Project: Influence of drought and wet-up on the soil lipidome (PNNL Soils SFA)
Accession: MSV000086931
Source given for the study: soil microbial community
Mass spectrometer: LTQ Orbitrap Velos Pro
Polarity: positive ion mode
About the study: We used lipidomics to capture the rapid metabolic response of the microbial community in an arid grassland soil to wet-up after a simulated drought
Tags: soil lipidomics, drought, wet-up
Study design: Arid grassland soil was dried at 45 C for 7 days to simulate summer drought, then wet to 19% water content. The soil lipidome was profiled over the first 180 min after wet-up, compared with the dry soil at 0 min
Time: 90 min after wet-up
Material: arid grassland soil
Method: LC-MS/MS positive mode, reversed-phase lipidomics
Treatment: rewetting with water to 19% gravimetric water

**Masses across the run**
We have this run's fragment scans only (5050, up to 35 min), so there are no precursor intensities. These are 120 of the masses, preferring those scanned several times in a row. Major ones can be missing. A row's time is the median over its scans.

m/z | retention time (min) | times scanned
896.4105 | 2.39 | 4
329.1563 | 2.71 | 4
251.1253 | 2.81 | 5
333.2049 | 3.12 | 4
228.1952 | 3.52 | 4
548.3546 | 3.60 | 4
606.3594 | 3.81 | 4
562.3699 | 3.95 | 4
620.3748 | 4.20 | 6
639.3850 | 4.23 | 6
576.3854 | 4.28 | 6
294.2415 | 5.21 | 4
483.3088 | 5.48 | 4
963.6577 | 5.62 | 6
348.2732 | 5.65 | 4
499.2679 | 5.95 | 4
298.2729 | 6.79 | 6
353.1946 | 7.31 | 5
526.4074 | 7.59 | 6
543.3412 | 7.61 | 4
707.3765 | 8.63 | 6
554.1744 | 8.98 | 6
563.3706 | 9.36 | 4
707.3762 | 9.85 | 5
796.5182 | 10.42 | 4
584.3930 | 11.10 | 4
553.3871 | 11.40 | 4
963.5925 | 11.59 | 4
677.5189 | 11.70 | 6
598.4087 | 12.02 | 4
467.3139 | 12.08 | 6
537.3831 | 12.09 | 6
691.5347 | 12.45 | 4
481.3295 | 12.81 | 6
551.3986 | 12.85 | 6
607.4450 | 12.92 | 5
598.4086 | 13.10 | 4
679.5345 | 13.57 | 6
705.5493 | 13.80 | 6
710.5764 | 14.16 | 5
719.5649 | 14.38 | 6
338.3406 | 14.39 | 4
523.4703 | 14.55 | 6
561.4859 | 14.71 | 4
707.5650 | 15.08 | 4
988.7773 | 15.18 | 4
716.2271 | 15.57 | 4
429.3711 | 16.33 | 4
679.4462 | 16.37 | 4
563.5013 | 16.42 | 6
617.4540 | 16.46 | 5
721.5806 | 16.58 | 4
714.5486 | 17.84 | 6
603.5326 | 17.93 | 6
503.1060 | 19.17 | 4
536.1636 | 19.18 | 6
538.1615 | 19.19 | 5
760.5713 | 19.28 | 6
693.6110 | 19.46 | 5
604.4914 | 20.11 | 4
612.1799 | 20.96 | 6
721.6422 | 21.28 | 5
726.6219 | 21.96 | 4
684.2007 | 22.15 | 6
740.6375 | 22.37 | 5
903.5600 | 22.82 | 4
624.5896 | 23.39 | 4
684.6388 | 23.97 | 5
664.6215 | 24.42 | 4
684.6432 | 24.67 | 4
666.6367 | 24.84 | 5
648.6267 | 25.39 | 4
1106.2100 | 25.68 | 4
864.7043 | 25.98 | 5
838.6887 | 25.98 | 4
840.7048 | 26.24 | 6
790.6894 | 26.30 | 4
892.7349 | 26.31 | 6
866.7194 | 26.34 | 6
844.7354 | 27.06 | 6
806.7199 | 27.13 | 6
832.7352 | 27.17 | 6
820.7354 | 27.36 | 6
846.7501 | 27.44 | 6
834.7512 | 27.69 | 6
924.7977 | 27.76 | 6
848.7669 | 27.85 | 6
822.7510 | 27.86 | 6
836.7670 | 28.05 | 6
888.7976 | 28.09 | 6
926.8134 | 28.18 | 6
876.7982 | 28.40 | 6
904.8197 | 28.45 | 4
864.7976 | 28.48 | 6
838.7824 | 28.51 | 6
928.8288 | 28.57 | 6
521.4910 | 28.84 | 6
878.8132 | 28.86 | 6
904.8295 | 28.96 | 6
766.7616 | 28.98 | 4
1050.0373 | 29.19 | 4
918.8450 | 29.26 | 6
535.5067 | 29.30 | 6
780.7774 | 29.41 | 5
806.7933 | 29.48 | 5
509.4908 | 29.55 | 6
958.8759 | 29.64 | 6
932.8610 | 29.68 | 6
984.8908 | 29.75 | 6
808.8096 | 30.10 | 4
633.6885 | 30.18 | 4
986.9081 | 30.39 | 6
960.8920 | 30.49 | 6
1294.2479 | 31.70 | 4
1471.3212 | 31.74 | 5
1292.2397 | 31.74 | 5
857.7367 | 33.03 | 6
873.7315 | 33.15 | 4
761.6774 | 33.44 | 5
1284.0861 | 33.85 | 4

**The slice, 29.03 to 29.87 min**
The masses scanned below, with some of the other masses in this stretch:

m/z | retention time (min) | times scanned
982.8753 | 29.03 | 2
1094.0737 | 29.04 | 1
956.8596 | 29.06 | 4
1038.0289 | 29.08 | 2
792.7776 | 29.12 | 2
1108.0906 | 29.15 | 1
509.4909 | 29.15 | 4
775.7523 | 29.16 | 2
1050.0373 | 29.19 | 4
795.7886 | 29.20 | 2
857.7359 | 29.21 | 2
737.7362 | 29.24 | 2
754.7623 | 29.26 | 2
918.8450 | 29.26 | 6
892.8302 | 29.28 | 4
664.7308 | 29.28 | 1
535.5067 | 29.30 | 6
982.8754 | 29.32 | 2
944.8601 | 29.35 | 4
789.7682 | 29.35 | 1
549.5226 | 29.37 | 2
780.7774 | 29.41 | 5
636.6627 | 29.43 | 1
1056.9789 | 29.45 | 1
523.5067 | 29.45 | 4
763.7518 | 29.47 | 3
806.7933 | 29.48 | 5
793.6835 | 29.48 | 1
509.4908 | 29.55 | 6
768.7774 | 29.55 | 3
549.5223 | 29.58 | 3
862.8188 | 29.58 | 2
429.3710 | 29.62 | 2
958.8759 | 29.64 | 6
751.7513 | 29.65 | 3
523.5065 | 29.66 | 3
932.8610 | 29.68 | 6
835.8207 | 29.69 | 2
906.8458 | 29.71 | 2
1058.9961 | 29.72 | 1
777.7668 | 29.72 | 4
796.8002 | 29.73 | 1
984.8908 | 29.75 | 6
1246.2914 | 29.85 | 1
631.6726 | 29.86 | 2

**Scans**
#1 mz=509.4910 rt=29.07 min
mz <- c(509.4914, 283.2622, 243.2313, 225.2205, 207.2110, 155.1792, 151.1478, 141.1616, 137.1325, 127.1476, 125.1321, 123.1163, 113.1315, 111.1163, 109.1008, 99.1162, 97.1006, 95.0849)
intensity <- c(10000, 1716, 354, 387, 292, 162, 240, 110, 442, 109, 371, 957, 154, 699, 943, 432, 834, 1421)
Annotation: Tentative composition C33H65O3+. Confidence 0.66.
Peak assignments: 95.0849 C7H11+; 97.1006 C7H13+; 99.1162 C7H15+; 109.1008 C8H13+; 111.1163 C8H15+; 113.1315 C8H17+; 123.1163 C9H15+; 125.1321 C9H17+; 127.1476 C9H19+; 137.1325 C10H17+; 151.1478 C11H19+; 155.1792 C11H23+; 225.2205 C15H29O+; 243.2313 C15H31O2+; 283.2622 C18H35O2+; 509.4914 C33H65O3+ precursor

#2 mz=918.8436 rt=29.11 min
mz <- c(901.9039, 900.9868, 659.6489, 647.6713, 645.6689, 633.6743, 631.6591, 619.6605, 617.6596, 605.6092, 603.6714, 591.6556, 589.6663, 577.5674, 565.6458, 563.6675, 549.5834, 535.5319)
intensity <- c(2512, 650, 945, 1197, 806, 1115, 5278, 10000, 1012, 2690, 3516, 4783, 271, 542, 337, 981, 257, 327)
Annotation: Tentative composition C58H112NO6+. Confidence 0.80. Likely class: Glycerolipids.
Peak assignments: 617.6596 C43H85O+

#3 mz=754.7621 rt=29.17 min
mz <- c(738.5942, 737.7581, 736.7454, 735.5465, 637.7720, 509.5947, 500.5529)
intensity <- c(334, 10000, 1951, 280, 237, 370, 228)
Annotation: Tentative composition C48H100NO4+. This ion alone may not settle the call. Confidence 0.82.

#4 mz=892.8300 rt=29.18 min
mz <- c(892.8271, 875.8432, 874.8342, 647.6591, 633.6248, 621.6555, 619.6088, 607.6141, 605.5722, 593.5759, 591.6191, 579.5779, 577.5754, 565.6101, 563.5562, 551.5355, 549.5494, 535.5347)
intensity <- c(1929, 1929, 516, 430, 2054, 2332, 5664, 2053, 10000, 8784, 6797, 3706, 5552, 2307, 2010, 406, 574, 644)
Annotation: Tentative composition C56H110NO6+.

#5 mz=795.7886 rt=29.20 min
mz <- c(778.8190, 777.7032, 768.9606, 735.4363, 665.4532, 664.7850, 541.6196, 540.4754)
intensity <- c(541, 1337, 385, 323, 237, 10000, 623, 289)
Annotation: Tentative composition C50H103N2O4+. This ion alone may not settle the call.

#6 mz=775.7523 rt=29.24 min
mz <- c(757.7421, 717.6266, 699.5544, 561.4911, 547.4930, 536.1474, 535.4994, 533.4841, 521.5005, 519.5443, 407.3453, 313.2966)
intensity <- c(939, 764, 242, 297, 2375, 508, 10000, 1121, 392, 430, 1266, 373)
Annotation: Tentative composition C51H99O4+. This ion alone may not settle the call. Much of the strong signal is not assigned to this ion.

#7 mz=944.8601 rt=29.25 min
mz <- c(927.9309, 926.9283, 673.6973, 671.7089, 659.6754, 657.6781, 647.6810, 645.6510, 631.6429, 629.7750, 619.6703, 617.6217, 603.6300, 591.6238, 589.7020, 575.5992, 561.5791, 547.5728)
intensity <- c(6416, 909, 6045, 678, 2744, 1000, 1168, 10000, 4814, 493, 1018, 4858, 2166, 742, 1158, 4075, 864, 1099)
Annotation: Ion formula C60H114NO6+; adduct and structure open.

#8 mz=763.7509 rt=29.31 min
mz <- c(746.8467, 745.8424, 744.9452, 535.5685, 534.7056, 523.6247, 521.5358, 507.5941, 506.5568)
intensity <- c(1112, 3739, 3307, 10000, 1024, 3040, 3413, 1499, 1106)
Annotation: Tentative composition C50H99O4+. This scan alone may not settle the call.

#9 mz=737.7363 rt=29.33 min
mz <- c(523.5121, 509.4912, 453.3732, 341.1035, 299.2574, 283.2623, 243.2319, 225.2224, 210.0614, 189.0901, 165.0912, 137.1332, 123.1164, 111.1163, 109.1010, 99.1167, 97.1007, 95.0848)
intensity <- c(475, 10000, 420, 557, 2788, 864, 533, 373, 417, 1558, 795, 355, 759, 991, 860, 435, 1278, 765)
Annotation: Ion formula C48H97O4+; adduct and structure open. Confidence 0.91. Likely class: Glycerolipids.
Peak assignments: 95.0848 C7H11+; 97.1007 C7H13+; 99.1167 C7H15+; 109.1010 C8H13+; 111.1163 C8H15+; 123.1164 C9H15+; 243.2319 C15H31O2+; 283.2623 C18H35O2+; 299.2574 C18H35O3+; 509.4912 C33H65O3+

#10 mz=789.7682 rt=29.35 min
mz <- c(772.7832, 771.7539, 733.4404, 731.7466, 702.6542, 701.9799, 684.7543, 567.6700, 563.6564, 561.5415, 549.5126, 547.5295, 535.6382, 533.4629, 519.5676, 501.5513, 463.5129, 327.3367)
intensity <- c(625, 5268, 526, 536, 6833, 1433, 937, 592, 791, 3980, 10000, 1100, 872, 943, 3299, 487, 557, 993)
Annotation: Tentative composition C52H101O4+. This ion alone may not settle the call.

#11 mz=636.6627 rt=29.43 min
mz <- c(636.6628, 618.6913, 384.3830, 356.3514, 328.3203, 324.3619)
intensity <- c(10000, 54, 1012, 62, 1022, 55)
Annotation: Tentative composition C42H86NO2+. Confidence 0.87.
Peak assignments: 324.3619 C22H46N+; 328.3203 C20H42NO2+; 356.3514 C22H46NO2+; 384.3830 C24H50NO2+; 636.6628 C42H86NO2+ precursor

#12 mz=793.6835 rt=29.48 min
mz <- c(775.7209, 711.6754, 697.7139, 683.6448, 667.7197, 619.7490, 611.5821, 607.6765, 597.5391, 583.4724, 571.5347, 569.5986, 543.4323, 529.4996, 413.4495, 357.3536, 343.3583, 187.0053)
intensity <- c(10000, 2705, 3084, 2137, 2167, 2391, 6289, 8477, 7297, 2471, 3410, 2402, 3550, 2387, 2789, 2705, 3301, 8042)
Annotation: Ion formula C56H89O2+; adduct and structure open. This scan alone may not settle the call.

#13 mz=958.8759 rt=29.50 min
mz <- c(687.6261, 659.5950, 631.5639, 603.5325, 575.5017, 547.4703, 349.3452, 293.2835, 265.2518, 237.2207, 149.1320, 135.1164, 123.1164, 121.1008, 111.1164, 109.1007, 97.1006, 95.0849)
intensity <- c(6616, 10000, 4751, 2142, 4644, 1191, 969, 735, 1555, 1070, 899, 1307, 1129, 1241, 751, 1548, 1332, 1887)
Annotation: triacylglycerol; TG 58:3; C61H112O6; [M+NH4]+.
Peak assignments: 95.0849 C7H11+; 97.1006 C7H13+; 109.1007 C8H13+; 111.1164 C8H15+; 121.1008 C9H13+; 123.1164 C9H15+; 135.1164 C10H15+; 149.1320 C11H17+; 237.2207 C16H29O+; 265.2518 C18H33O+; 293.2835 C20H37O+; 349.3452 C24H45O+; 547.4703 C35H63O4+; 575.5017 C37H67O4+; 603.5325 C39H71O4+; 631.5639 C41H75O4+; 659.5950 C43H79O4+; 687.6261 C45H83O4+

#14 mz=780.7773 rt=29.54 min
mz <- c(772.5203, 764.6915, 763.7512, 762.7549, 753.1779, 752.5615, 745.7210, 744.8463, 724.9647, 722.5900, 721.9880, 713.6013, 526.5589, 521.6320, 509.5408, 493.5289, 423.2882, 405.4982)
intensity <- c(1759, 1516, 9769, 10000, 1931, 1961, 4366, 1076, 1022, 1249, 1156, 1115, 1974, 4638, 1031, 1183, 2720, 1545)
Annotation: Tentative composition C50H102NO4+. This scan alone may not settle the call.

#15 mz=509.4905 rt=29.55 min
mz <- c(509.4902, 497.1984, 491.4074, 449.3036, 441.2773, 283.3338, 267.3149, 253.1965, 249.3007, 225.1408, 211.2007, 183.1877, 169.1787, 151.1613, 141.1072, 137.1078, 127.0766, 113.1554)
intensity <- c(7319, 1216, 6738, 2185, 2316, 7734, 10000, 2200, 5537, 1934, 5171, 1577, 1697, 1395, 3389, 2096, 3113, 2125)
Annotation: Tentative composition C33H65O3+. This scan alone may not settle the call. Much of the strong signal is not assigned to this ion.

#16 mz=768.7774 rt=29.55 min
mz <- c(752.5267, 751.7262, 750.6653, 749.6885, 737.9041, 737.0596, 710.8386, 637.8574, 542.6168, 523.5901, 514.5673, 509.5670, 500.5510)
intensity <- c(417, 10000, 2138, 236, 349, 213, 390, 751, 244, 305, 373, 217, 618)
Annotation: Tentative composition C49H102NO4+. This ion alone may not settle the call.

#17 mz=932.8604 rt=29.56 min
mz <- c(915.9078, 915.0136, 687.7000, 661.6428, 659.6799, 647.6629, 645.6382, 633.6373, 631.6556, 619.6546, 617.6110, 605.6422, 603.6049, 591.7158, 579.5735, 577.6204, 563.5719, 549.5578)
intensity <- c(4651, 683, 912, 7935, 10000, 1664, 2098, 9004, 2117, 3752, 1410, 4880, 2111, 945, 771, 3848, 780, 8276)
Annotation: Tentative composition C59H114NO6+.

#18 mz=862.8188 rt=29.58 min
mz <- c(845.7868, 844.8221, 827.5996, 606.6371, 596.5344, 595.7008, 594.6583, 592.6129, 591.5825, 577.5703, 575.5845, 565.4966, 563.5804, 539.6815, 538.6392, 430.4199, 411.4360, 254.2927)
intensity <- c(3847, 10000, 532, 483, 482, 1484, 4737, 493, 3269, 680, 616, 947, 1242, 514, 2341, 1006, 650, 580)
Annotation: Tentative composition C55H108NO5+. This scan alone may not settle the call.

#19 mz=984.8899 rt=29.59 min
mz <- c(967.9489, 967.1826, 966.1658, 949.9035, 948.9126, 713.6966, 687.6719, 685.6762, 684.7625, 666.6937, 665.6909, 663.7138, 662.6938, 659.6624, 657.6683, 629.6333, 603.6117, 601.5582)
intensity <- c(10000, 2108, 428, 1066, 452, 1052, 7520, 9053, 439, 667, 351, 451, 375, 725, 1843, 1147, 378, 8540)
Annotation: Tentative composition C63H118NO6+.

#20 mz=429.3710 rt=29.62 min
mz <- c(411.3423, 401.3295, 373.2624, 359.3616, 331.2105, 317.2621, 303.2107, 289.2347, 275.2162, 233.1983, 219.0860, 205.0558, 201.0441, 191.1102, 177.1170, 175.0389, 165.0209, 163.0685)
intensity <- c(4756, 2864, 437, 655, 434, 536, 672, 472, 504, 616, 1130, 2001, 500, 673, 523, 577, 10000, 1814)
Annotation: Ion formula C29H49O2+; adduct and structure open. This scan alone may not settle the call. Much of the strong signal is not assigned to this ion.

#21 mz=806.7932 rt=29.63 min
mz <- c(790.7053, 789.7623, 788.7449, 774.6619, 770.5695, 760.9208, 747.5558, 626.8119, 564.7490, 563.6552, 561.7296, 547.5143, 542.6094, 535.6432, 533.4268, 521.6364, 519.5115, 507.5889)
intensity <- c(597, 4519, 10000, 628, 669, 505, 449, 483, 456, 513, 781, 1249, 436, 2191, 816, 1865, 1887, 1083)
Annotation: Tentative composition C52H104NO4+. This scan alone may not settle the call.

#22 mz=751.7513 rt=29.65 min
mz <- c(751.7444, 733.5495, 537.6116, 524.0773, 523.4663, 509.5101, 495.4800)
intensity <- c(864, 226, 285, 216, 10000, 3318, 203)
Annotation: Tentative composition C49H99O4+. This scan alone may not settle the call. Much of the strong signal is not assigned to this ion.

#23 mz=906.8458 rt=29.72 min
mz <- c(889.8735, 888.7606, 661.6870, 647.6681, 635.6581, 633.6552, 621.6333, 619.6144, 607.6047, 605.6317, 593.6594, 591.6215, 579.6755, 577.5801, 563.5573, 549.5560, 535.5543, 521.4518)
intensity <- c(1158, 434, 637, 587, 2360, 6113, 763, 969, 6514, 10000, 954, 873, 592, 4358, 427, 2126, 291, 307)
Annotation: Tentative composition C57H112NO6+. This scan alone may not settle the call.

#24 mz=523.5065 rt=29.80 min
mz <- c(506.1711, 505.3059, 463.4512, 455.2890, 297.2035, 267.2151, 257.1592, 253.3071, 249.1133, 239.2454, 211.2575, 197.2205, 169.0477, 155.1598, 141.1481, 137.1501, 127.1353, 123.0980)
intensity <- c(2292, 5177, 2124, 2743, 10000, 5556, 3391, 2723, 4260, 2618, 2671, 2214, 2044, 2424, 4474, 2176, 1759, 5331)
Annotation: Tentative composition C34H67O3+. This scan alone may not settle the call. Much of the strong signal is not assigned to this ion.

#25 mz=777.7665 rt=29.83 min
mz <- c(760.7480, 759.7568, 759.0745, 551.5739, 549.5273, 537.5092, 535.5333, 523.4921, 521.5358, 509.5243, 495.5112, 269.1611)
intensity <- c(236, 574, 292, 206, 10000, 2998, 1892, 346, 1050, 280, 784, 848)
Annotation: Tentative composition C51H101O4+. This scan alone may not settle the call.

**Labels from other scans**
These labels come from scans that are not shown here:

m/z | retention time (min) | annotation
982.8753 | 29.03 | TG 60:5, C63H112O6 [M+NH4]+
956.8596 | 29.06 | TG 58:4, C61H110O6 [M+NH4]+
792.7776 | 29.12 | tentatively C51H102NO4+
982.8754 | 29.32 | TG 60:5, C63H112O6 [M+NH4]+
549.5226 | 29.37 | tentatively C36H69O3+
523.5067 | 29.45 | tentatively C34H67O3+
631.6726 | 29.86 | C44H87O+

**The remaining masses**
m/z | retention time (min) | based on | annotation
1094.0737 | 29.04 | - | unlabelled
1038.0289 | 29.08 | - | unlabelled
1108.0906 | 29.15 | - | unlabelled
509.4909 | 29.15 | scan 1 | tentatively C33H65O3+
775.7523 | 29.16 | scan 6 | tentatively C51H99O4+ (the spectrum may be mixed)
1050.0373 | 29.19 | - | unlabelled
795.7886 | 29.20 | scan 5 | tentatively C50H103N2O4+
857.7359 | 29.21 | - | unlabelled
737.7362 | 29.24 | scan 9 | C48H97O4+
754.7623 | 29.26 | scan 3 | tentatively C48H100NO4+
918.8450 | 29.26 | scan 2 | tentatively C58H112NO6+
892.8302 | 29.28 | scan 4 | tentatively C56H110NO6+
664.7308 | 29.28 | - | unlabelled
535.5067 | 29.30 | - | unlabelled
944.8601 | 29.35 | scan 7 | probably C60H114NO6+
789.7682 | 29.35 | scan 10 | tentatively C52H101O4+
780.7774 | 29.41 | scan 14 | tentatively C50H102NO4+
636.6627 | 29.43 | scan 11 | tentatively C42H86NO2+
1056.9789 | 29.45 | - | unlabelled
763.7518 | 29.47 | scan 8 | tentatively C50H99O4+
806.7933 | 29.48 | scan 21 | tentatively C52H104NO4+
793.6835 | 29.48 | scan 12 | probably C56H89O2+
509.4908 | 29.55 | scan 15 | tentatively C33H65O3+ (the spectrum may be mixed)
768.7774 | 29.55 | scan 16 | tentatively C49H102NO4+
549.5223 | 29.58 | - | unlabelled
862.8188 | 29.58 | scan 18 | tentatively C55H108NO5+
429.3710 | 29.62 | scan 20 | probably C29H49O2+ (the spectrum may be mixed)
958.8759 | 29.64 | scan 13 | TG 58:3, C61H112O6 [M+NH4]+
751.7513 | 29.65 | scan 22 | tentatively C49H99O4+ (the spectrum may be mixed)
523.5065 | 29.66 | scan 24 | tentatively C34H67O3+ (the spectrum may be mixed)
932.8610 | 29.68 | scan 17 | tentatively C59H114NO6+
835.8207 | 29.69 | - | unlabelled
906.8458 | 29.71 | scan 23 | tentatively C57H112NO6+
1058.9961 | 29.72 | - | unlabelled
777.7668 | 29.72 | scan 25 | tentatively C51H101O4+
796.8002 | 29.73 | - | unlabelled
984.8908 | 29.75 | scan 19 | tentatively C63H118NO6+
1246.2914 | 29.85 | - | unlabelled